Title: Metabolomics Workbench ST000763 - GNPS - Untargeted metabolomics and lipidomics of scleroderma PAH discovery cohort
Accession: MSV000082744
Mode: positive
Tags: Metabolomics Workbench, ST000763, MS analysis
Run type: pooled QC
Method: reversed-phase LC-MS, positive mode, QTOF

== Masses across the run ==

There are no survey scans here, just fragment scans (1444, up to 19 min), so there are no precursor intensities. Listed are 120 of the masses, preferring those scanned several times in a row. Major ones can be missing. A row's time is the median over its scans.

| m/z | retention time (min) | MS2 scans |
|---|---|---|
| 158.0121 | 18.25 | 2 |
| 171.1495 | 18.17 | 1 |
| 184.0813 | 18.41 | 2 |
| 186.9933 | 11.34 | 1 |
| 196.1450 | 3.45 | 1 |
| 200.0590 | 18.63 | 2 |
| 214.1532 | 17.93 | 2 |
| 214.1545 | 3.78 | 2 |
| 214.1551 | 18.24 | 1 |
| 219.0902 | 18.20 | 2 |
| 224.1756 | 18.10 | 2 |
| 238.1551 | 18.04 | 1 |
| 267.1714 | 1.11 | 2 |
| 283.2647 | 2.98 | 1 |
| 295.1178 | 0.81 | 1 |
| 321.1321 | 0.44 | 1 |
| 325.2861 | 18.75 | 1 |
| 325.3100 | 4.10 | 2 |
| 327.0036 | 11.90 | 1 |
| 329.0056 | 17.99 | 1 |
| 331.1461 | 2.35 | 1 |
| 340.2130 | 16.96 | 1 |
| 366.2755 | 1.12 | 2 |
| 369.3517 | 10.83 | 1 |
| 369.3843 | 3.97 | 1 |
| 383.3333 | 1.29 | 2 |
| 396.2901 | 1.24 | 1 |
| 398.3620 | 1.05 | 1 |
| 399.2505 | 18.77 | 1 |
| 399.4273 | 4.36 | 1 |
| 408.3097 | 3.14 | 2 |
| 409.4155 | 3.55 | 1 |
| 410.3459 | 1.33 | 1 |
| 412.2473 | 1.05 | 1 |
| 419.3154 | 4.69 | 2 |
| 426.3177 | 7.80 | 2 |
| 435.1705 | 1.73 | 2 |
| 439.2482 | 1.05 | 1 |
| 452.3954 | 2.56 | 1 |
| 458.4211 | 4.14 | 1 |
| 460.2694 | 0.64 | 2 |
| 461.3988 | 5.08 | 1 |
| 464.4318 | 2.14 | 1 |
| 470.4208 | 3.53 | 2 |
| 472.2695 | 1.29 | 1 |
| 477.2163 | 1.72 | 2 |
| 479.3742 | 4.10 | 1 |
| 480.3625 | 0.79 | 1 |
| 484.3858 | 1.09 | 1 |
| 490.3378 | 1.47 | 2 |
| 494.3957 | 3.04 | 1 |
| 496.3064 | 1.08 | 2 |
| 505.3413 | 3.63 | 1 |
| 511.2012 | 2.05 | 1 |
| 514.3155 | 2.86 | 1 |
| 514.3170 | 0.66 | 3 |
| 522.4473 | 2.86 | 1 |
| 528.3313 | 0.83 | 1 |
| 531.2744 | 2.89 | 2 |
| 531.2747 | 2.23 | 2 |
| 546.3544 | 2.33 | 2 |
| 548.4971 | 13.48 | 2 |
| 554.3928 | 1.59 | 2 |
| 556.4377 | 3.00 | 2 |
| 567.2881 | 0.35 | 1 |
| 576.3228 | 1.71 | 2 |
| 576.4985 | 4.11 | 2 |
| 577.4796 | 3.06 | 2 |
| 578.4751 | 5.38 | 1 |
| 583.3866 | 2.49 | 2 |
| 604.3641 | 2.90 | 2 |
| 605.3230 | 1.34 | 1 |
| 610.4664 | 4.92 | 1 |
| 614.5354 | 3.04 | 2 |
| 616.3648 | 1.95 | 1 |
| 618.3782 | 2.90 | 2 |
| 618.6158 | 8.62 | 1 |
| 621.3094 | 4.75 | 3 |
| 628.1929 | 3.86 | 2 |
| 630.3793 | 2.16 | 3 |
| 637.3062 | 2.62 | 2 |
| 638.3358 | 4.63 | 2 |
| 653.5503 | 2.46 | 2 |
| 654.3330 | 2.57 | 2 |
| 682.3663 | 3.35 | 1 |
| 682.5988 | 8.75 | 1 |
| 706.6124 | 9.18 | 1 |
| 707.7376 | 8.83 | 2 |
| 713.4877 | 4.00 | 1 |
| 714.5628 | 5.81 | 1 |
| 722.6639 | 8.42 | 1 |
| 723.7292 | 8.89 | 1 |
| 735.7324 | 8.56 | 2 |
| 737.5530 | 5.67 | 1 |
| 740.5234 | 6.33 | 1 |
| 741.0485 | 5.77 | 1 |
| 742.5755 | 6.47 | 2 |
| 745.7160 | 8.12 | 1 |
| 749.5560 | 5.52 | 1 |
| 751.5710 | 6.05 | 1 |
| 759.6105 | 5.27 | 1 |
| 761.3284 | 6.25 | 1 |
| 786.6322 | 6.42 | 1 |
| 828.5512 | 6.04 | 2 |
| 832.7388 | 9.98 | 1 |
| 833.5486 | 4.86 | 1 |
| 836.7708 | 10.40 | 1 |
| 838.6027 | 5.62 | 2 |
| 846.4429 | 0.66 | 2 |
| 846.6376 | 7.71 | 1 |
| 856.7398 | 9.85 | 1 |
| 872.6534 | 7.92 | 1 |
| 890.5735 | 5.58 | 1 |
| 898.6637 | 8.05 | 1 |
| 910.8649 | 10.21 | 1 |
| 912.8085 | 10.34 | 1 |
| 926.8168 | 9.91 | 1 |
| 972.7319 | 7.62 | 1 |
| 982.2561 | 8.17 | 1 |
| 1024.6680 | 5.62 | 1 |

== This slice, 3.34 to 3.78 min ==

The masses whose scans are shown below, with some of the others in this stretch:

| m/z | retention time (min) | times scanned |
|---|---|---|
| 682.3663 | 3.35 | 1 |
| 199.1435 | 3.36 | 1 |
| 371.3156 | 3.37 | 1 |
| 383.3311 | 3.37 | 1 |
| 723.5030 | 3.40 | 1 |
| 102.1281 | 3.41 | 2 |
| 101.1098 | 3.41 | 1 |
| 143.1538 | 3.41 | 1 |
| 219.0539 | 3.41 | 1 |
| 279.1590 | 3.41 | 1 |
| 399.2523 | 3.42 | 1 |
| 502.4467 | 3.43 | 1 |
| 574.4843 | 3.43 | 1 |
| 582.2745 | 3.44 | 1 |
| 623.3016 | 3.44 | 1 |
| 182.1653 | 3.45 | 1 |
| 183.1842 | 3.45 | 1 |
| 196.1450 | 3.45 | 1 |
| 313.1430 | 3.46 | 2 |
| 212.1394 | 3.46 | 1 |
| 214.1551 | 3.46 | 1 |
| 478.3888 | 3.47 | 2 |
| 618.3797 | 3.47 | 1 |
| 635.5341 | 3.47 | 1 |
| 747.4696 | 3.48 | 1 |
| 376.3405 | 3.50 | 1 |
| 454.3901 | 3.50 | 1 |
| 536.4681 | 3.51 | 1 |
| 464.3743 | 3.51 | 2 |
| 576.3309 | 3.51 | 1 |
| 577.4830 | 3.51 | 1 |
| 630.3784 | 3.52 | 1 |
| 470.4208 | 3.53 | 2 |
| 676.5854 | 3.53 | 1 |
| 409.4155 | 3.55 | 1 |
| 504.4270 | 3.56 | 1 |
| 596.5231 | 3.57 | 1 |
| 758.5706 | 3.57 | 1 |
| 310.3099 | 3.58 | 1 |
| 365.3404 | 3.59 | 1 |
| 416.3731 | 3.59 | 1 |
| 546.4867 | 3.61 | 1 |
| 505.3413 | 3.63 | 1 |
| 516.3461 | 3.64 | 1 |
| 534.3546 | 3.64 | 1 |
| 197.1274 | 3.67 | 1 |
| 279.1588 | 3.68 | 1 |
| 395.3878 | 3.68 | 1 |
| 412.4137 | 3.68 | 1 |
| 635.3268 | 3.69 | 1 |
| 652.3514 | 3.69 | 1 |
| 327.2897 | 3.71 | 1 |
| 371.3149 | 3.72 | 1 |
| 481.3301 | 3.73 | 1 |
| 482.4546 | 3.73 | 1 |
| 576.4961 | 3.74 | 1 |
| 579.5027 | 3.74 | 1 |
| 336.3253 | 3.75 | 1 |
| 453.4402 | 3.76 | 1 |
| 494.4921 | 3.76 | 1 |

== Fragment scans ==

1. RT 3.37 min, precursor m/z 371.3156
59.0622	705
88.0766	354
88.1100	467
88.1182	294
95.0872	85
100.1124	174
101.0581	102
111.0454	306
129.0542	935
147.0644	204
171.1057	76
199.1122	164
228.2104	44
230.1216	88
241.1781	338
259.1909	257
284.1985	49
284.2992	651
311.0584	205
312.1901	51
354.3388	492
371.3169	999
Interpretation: Best ion formula, uncertain: C22H43O4+.

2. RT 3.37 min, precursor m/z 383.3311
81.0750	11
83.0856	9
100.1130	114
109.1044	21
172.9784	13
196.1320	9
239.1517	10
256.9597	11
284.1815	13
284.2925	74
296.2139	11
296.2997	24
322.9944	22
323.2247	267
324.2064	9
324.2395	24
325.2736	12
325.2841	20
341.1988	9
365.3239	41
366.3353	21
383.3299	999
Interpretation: Best ion formula, uncertain: C27H43O+. The call may need more than this one scan.

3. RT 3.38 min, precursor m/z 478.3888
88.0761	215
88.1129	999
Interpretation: Best ion formula, uncertain: C29H52NO4+. Estimated probability 0.85.
Peaks: 88.1129: C5H14N+; 88.0761: C4H10NO+

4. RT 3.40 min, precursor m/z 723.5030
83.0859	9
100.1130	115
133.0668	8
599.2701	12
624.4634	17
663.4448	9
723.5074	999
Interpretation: Low-mass fragments fit 100.1130 C6H14N+, 83.0859 C6H11+. No confident formula. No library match.

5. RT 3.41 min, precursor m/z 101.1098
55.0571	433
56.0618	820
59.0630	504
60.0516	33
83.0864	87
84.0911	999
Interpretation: Neutral losses: C3H6 to 59.0630. No confident formula. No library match.

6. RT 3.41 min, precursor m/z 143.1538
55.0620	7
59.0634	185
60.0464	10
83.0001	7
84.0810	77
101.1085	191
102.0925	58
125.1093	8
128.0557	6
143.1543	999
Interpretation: Ion C8H19N2+, likely [M+H]+ of C8H18N2; structure open. Estimated probability 0.87.
Peaks: 143.1543: precursor; 101.1085: C5H13N2+ (loss of C3H6); 84.0810: C5H10N+ (loss of C3H9N)
Ranked candidates for C8H18N2 [M+H]+: 6% N,N'-di(propan-2-yl)ethene-1,2-diamine, CC(C)NC=CNC(C)C; 6% N,N'-di(propan-2-yl)ethanimidamide, CC(=NC(C)C)NC(C)C; 88% not listed

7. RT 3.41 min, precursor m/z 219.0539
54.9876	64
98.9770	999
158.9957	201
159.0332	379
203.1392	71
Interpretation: Reads as metal adduct ion. Estimated probability 0.60.

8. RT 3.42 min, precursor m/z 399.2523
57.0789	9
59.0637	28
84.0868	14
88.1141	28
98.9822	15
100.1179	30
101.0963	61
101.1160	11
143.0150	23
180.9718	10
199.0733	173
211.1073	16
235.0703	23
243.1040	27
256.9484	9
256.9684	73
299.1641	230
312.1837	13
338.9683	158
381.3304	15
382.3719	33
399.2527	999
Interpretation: Tentatively Tri(butoxyethyl)phosphate, CCCCOCCOP(=O)(OCCOCCCC)OCCOCCCC (C18H39O7P, [M+H]+). Estimated probability 0.60.
Peaks: 399.2527: precursor; 299.1641: C12H28O6P+ (loss of C6H12O); 199.0733: C6H16O5P+; 101.0963: C6H13O+
Ranked candidates for C18H39O7P [M+H]+: 60% Tri(butoxyethyl)phosphate, CCCCOCCOP(=O)(OCCOCCCC)OCCOCCCC; 40% not listed

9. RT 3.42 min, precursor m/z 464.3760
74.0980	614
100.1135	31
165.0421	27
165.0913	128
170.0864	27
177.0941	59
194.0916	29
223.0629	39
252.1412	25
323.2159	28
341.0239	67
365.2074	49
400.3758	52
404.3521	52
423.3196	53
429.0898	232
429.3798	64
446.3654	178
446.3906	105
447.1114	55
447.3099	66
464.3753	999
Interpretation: Best ion formula, uncertain: C28H50NO4+. This scan alone may not settle the call.

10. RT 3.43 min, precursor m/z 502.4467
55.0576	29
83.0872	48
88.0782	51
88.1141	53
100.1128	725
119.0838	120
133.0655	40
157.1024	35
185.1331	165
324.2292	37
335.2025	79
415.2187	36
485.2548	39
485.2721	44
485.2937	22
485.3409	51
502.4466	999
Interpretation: Low-mass fragments fit 100.1128 C6H14N+. Tentative formulas, best first: C29H60NO5+, score 0.35. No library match.

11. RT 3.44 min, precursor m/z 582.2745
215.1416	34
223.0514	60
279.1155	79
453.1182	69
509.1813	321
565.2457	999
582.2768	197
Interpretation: Best ion formula, uncertain: C29H46NO7P2+. Estimated probability 0.59.
Peaks: 582.2768: precursor; 565.2457: C29H43O7P2+ (loss of NH3)

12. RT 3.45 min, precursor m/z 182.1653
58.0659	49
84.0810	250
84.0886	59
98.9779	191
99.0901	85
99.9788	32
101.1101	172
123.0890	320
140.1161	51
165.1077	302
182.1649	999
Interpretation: Best ion formula, uncertain: C10H20N3+. This scan alone may not settle the call.

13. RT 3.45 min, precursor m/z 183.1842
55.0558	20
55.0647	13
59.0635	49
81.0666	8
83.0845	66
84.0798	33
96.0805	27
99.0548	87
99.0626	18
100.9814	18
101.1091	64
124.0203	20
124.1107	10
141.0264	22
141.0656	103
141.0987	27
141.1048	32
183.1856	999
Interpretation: Best ion formula, uncertain: C11H23N2+. This scan alone may not settle the call.

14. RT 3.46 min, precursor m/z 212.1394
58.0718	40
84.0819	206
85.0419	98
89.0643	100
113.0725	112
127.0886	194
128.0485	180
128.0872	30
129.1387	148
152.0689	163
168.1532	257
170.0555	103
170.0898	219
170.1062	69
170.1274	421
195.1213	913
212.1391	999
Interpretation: Low-mass fragments fit 129.1387 C7H17N2+, 84.0819 C5H10N+. No confident formula. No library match.

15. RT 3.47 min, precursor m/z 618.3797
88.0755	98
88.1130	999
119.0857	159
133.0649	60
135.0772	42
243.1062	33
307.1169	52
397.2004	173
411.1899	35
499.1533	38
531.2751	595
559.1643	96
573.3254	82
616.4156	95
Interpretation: Low-mass fragments fit 119.0857 C9H11+, 88.1130 C5H14N+, 88.0755 C4H10NO+. Tentative formulas, best first: C38H52NO6+, score 0.21. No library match.

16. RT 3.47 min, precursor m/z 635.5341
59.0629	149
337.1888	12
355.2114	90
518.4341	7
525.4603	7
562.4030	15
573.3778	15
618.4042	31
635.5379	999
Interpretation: Best ion formula, uncertain: C38H71N2O5+. This ion alone may not settle the call.

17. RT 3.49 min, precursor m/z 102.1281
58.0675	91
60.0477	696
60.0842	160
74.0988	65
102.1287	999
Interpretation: Best ion formula, uncertain: C6H16N+.

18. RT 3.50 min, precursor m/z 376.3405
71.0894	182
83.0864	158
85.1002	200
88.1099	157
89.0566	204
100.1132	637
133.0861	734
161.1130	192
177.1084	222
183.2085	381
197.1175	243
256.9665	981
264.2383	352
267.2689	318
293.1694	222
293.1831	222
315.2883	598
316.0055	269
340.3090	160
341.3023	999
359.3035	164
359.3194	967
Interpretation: Composition C21H46NO4+; not identified further. This scan alone may not settle the call.

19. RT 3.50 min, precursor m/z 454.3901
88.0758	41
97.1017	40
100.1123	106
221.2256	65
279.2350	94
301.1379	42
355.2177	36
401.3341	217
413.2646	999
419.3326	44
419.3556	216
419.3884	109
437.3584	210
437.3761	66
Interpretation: Neutral losses: H2O + NH3 to 419.3556. Low-mass fragments fit 100.1123 C6H14N+. No confident formula. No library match.

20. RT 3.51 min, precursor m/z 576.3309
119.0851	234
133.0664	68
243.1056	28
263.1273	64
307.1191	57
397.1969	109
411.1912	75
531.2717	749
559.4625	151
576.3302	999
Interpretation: Neutral losses: C2H7N to 531.2717. Tentative formulas, best first: C28H51NO9P+, score 0.15. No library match.

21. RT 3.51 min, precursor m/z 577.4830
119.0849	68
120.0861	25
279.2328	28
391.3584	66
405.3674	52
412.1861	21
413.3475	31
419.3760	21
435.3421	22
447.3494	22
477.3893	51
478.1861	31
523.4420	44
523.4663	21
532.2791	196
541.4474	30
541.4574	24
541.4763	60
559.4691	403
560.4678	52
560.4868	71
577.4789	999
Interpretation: Best ion formula, uncertain: C36H65O5+. Estimated probability 0.83.
Peaks: 577.4789: precursor; 559.4691: C36H63O4+ (loss of H2O); 447.3494: C28H47O4+ (loss of C8H18O); 419.3760: C24H51O5+ (loss of C12H14); 391.3584: C26H47O2+ (loss of C10H18O3); 279.2328: C18H31O2+; 119.0849: C9H11+
Ranked candidates for C36H64O5 [M+H]+: 15% CC1CC(C)(C)C2CCC3(C)C(CCC4C5(C)CCC(C(C)C(O)CC(O)C(O)C(O)CO)C5CCC43C)C2(C)C1; 4% CC1CC(C)(C)C2CCC3(C)C(CCC4C5(C)CCC(C(C)CC(O)C(O)C(O)C(O)CO)C5CCC43C)C2(C)C1; 81% not listed

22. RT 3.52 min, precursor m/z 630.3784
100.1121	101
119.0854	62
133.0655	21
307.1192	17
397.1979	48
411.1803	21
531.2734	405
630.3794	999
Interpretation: Low-mass fragments fit 119.0854 C9H11+, 100.1121 C6H14N+. No confident formula. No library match.

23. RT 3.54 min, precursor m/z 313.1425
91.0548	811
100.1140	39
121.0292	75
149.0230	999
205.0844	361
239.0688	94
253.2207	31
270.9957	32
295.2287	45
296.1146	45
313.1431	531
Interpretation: Likely Benzyl butyl phthalate, CCCCOC(=O)c1ccccc1C(=O)OCc1ccccc1 or a close isomer (C19H20O4, [M+H]+). Estimated probability 0.81. Likely class: Benzene and substituted derivatives.
Peaks: 313.1431: precursor; 239.0688: C15H11O3+ (loss of C4H10O); 149.0230: C8H5O3+ (loss of C11H16O); 121.0292: C7H5O2+ (loss of C12H16O2); 91.0548: C7H7+
Ranked candidates for C19H20O4 [M+H]+: 45% Benzyl butyl phthalate, CCCCOC(=O)c1ccccc1C(=O)OCc1ccccc1; 55% not listed

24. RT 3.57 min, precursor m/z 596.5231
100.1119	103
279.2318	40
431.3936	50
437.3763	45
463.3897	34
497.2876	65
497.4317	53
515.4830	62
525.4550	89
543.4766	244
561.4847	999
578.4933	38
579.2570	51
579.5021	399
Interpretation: Best ion formula, uncertain: C36H70NO5+. Estimated probability 0.76.
Peaks: 579.5021: C36H67O5+ (loss of NH3); 561.4847: C36H65O4+ (loss of H2O + NH3); 543.4766: C36H63O3+ (loss of 2 H2O + NH3); 515.4830: C35H63O2+; 279.2318: C18H31O2+

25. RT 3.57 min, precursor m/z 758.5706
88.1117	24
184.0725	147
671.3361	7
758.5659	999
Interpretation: Ion C42H81NO8P+, likely [M+H]+ of C42H80NO8P; structure open. Estimated probability 0.92. Likely class: Glycerophospholipids.
Peaks: 758.5659: precursor; 184.0725: C5H15NO4P+; 88.1117: C5H14N+

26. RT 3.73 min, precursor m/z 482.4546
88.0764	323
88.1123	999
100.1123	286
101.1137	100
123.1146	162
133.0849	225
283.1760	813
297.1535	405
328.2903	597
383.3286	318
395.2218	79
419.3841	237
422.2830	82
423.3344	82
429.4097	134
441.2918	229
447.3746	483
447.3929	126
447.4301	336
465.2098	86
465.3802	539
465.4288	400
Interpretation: Neutral losses: NH3 to 465.4288. Low-mass fragments fit 100.1123 C6H14N+, 88.1123 C5H14N+, 88.0764 C4H10NO+. No confident formula. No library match.

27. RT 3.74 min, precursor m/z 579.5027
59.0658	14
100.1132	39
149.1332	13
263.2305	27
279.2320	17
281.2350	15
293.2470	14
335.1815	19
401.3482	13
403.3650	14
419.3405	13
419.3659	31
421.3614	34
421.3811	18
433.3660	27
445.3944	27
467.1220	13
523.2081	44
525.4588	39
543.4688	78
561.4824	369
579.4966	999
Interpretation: Best ion formula, uncertain: C36H67O5+. This scan alone may not settle the call.

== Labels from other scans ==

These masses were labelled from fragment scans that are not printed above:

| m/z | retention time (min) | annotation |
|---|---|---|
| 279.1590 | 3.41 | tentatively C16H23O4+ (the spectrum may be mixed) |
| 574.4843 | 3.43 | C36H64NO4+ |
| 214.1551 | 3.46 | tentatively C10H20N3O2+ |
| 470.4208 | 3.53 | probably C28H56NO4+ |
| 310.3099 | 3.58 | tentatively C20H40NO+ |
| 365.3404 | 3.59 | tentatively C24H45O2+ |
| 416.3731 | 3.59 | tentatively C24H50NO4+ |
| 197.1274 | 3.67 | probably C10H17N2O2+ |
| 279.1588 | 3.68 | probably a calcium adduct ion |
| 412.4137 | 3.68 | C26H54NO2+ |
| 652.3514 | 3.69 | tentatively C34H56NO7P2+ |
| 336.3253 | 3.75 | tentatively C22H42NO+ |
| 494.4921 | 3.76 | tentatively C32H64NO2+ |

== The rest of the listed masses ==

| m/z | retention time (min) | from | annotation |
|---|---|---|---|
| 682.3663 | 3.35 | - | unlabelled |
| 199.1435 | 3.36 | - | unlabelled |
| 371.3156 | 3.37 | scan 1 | tentatively C22H43O4+ |
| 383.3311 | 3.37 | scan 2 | tentatively C27H43O+ |
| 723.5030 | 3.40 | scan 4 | unlabelled |
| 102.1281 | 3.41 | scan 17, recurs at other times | tentatively C6H16N+ (perhaps background, or a peak's tail) |
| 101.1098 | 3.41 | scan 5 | unlabelled |
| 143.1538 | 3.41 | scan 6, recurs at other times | probably C8H18N2 [M+H]+ (perhaps background, or a peak's tail) |
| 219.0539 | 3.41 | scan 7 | probably a metal adduct ion |
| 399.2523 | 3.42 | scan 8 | tentatively Tri(butoxyethyl)phosphate, C18H39O7P [M+H]+, usually a lab contaminant |
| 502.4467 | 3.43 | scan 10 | unlabelled |
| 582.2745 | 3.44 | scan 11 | tentatively C29H46NO7P2+ |
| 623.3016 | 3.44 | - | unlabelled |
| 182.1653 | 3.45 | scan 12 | tentatively C10H20N3+ |
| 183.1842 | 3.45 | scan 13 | tentatively C11H23N2+ |
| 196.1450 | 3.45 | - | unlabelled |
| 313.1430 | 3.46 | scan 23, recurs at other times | likely Benzyl butyl phthalate or an isomer, C19H20O4 [M+H]+, usually a lab contaminant (perhaps background, or a peak's tail) |
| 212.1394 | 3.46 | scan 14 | unlabelled |
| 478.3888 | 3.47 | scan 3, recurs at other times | tentatively C29H52NO4+ (perhaps background, or a peak's tail) |
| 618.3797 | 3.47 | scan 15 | unlabelled |
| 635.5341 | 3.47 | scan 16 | tentatively C38H71N2O5+ |
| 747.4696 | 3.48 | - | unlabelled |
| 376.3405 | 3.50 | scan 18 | probably C21H46NO4+ |
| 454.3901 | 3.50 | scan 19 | unlabelled |
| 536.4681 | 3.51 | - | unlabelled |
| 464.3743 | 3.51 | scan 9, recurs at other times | tentatively C28H50NO4+ (perhaps background, or a peak's tail) |
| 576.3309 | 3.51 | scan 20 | unlabelled |
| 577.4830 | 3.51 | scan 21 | tentatively C36H65O5+ |
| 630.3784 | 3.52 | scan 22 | unlabelled |
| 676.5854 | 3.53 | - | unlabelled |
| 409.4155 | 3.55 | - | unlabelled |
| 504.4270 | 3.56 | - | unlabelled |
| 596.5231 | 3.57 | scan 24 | tentatively C36H70NO5+ |
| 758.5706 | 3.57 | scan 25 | probably C42H80NO8P [M+H]+ |
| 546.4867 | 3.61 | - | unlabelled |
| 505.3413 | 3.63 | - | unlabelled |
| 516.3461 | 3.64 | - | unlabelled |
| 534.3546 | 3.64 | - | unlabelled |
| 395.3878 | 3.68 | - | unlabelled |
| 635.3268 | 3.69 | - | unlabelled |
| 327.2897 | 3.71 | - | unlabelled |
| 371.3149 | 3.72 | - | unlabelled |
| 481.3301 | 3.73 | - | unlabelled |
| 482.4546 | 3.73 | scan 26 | unlabelled |
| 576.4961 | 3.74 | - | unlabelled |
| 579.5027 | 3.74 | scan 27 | tentatively C36H67O5+ |
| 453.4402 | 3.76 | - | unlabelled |